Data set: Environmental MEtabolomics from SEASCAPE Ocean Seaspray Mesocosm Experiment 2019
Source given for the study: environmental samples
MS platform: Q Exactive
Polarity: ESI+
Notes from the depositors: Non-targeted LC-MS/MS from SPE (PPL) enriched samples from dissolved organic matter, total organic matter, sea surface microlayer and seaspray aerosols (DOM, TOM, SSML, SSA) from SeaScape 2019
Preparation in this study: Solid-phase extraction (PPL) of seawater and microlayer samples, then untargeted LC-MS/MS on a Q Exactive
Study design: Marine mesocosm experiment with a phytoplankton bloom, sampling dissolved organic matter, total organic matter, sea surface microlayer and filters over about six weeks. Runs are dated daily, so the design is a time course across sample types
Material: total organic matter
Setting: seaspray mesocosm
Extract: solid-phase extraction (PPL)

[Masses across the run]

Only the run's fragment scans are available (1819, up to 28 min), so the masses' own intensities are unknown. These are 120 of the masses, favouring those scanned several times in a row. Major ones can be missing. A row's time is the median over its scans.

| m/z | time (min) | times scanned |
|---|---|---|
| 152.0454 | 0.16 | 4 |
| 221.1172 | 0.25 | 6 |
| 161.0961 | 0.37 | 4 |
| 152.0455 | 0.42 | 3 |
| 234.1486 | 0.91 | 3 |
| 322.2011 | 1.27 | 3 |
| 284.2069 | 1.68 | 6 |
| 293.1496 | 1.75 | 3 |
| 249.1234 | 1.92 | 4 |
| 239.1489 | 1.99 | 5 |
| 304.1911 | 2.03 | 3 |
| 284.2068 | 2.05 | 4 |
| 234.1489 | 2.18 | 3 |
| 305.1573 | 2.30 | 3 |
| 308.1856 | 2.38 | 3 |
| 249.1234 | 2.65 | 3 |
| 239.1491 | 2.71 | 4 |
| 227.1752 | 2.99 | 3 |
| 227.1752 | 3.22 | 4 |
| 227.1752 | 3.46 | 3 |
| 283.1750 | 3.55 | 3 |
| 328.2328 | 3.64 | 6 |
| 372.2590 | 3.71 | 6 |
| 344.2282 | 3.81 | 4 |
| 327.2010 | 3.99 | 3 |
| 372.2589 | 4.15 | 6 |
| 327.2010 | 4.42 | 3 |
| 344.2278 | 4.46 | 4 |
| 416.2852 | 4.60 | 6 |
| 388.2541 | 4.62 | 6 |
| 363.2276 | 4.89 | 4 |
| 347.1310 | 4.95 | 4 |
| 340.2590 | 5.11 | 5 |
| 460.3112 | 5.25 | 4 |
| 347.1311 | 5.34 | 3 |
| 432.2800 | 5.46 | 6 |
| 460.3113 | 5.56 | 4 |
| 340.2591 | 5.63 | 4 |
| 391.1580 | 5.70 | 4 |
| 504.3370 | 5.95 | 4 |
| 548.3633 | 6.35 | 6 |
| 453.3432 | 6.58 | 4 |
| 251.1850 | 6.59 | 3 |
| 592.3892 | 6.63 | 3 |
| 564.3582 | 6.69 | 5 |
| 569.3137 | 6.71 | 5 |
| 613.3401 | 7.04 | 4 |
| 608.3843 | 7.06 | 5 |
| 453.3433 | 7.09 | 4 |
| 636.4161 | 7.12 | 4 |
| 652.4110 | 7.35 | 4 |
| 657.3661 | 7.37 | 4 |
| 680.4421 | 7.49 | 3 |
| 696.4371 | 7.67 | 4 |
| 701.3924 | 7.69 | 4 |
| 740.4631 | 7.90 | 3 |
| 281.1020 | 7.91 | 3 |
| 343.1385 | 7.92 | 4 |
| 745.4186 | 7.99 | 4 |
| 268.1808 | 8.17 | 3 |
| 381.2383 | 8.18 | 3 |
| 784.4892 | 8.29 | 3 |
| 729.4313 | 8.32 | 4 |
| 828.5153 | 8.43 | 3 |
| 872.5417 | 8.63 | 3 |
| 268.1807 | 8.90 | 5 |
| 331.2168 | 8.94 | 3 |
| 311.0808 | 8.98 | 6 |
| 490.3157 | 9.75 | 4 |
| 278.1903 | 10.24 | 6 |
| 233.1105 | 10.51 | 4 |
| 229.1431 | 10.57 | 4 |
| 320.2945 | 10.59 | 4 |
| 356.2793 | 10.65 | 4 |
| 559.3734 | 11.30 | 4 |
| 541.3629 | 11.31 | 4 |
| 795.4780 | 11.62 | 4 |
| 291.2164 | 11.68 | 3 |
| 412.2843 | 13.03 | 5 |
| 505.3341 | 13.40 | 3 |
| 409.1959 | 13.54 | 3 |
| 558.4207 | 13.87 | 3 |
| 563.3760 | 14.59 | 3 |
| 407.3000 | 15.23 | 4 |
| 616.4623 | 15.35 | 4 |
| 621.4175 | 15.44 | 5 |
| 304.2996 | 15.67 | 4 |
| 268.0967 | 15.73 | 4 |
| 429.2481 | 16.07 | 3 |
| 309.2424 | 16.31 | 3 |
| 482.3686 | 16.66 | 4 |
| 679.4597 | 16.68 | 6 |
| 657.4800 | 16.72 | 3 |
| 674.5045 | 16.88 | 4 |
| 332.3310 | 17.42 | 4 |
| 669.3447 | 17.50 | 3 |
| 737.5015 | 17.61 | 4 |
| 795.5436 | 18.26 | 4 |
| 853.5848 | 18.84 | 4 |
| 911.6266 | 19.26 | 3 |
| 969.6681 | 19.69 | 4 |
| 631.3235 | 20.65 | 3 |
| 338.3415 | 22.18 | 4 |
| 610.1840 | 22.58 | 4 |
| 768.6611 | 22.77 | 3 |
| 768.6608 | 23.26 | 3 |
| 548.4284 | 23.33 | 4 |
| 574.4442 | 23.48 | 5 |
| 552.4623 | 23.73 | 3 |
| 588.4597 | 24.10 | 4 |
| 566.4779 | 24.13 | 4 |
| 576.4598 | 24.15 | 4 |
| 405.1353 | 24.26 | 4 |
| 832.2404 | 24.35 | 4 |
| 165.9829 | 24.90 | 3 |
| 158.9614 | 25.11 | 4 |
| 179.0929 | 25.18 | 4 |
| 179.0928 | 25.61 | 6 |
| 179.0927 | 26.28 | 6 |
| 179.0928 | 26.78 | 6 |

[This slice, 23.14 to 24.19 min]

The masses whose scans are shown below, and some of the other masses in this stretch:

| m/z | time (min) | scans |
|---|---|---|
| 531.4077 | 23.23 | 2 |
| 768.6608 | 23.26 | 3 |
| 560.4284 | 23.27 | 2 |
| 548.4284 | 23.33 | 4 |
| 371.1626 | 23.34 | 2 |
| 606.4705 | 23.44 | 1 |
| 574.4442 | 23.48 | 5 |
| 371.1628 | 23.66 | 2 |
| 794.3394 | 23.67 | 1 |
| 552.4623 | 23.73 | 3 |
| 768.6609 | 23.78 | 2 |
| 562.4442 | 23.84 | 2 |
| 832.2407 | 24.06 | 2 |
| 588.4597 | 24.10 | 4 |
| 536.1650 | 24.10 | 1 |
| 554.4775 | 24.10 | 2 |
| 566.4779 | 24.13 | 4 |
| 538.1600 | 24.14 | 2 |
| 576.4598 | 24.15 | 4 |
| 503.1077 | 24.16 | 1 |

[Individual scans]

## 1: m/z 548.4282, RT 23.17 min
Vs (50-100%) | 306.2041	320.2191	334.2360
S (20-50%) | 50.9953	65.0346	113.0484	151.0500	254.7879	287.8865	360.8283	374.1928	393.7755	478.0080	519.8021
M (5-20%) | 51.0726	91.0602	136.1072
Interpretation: Composition C31H59NNaO5+; not identified further. Another ion of the same compound would help confirm this.

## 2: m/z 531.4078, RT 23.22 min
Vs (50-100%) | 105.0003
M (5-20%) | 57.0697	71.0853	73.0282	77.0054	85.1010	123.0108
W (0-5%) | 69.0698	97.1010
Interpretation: [M+H]+ of C30H58O5S; probably CCCCCCCCCCCCOC(=O)CCSCCC(=O)OCCCCCCC(O)CCCCC or a near isomer. Confidence 0.87. Likely class: Carboxylic acids and derivatives.
Annotated peaks: 57.0697: C4H9+ | 71.0853: C5H11+ | 73.0282: C3H5O2+ | 77.0054: C2H5OS+ | 85.1010: C6H13+ | 105.0003: C3H5O2S+ | 123.0108: C3H7O3S+

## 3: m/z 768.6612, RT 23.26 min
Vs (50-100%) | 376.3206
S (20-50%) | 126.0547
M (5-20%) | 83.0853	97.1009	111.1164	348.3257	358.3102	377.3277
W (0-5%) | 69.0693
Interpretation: Ion formula probably C48H86N3O4+. Confidence 0.57.
Annotated peaks: 83.0853: C6H11+ | 97.1009: C7H13+ | 111.1164: C8H15+ | 126.0547: C6H8NO2+ | 348.3257: C23H42NO+ | 358.3102: C24H40NO+ | 376.3206: C24H42NO2+

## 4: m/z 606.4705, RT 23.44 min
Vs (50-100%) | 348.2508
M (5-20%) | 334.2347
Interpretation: Ion formula probably C34H65NNaO6+. Another ion of the same compound would help confirm this. Confidence 0.84.
Annotated peaks: 334.2347: C18H33NNaO3+ | 348.2508: C19H35NNaO3+

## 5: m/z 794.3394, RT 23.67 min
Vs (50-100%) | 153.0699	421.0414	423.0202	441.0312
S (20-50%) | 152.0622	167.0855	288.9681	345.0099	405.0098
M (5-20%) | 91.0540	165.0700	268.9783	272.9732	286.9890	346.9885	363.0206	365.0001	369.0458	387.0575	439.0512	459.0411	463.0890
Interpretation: Low-mass fragments fit 167.0855 C13H11+, 165.0700 C13H9+, 153.0699 C12H9+, 91.0540 C7H7+.

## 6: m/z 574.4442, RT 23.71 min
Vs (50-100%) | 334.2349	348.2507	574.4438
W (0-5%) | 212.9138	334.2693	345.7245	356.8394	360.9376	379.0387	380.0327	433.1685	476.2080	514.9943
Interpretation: Likely formula C33H61NO5 ([M+Na]+, ion C33H61NNaO5+). Confidence 0.92. Likely class: Carboxylic acids and derivatives. A better scan would help confirm this.
Annotated peaks: 334.2349: C18H33NNaO3+ | 348.2507: C19H35NNaO3+ | 574.4438: precursor
Possible structures for C33H61NO5 [M+Na]+ (probability): CC(C)CCCCCCCC=CCCC(=O)OC(CCCCCCCCCCC(C)C)CC(=O)NCC(=O)O 0.21 | 2-[8-[(Z)-pentadec-9-enoyl]oxyhexadecanoylamino]acetic acid, CCCCCC=CCCCCCCCC(=O)OC(CCCCCCCC)CCCCCCC(=O)NCC(=O)O 0.12 | other 0.67

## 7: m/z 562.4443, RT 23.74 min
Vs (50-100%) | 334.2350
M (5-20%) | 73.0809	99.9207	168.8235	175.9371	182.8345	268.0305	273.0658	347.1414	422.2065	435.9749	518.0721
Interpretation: Likely formula C32H61NO5 ([M+Na]+, ion C32H61NNaO5+). Confidence 0.92. Likely class: Carboxylic acids and derivatives. A better scan would help confirm this.
Annotated peaks: 334.2350: C18H33NNaO3+
Possible structures for C32H61NO5 [M+Na]+ (probability): 2-(8-tetradecanoyloxyhexadecanoylamino)acetic acid, CCCCCCCCCCCCCC(=O)OC(CCCCCCCC)CCCCCCC(=O)NCC(=O)O 0.13 | CC(C)CCCCCCCCCCC(=O)OC(CCCCCCCCCCC(C)C)CC(=O)NCC(=O)O 0.06 | CCCCCCCCCCCCCC(=O)OC(CCCCCCCCCCCCC)CC(=O)NCC(=O)O (in silico) 0.05 | other 0.76

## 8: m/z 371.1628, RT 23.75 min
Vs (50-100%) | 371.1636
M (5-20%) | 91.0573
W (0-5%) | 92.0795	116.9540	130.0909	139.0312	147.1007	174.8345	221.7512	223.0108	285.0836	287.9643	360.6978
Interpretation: Reads as siloxane background ion. A better scan would help confirm this. Confidence 0.93.

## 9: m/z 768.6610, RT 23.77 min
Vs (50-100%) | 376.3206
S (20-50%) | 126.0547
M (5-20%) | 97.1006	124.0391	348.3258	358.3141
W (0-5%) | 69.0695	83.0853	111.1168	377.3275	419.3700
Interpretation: Ion formula probably C48H86N3O4+. Confidence 0.57.
Annotated peaks: 69.0695: C5H9+ | 83.0853: C6H11+ | 97.1006: C7H13+ | 124.0391: C6H6NO2+ | 126.0547: C6H8NO2+ | 348.3258: C23H42NO+ | 376.3206: C24H42NO2+

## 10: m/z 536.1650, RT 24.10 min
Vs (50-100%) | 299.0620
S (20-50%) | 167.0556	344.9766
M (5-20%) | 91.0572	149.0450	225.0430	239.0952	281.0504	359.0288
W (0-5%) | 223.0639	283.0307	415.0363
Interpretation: Reads as siloxane background ion. Confidence 0.95.

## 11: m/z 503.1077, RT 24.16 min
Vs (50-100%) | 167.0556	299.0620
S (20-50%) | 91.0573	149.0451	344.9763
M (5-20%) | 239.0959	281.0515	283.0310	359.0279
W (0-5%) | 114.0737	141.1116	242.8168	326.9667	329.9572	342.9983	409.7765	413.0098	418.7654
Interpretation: Reads as siloxane background ion. Confidence 0.95.

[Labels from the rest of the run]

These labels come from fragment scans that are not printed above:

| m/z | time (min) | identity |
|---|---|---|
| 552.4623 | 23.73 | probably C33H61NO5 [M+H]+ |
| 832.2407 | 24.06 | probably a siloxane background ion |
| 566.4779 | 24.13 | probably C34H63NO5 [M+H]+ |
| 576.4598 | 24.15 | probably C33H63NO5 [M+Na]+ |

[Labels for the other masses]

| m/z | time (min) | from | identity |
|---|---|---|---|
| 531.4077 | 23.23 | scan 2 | likely CCCCCCCCCCCCOC(=O)CCSCCC(=O)OCCCCCCC(O)CCCCC or an isomer, C30H58O5S [M+H]+, usually a lab contaminant |
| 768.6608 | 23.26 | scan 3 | tentatively C48H86N3O4+ |
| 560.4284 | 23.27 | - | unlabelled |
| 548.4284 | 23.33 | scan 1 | probably C31H59NNaO5+ |
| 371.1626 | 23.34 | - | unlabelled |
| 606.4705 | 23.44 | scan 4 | tentatively C34H65NNaO6+ |
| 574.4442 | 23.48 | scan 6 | probably C33H61NO5 [M+Na]+ |
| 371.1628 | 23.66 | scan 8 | probably a siloxane background ion |
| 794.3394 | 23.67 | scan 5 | unlabelled |
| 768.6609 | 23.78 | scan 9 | tentatively C48H86N3O4+ |
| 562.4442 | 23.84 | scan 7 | probably C32H61NO5 [M+Na]+ |
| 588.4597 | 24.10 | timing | probably [M+Na]+ of the molecule that gives 566.4779 (C34H63NO5) |
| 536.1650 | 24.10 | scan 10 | probably a siloxane background ion |
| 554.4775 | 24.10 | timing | probably [M+H]+ of the molecule that gives 576.4598 (C33H63NO5) |
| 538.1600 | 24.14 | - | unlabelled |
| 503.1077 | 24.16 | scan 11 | probably a siloxane background ion |

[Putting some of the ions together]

- At 24.13 min, 2 masses probably come from one molecule, C34H63NO5: 566.4779 [M+H]+ and 588.4597 [M+Na]+.
- At 24.15 min, 2 masses probably come from one molecule, C33H63NO5: 576.4598 [M+Na]+ and 554.4775 [M+H]+.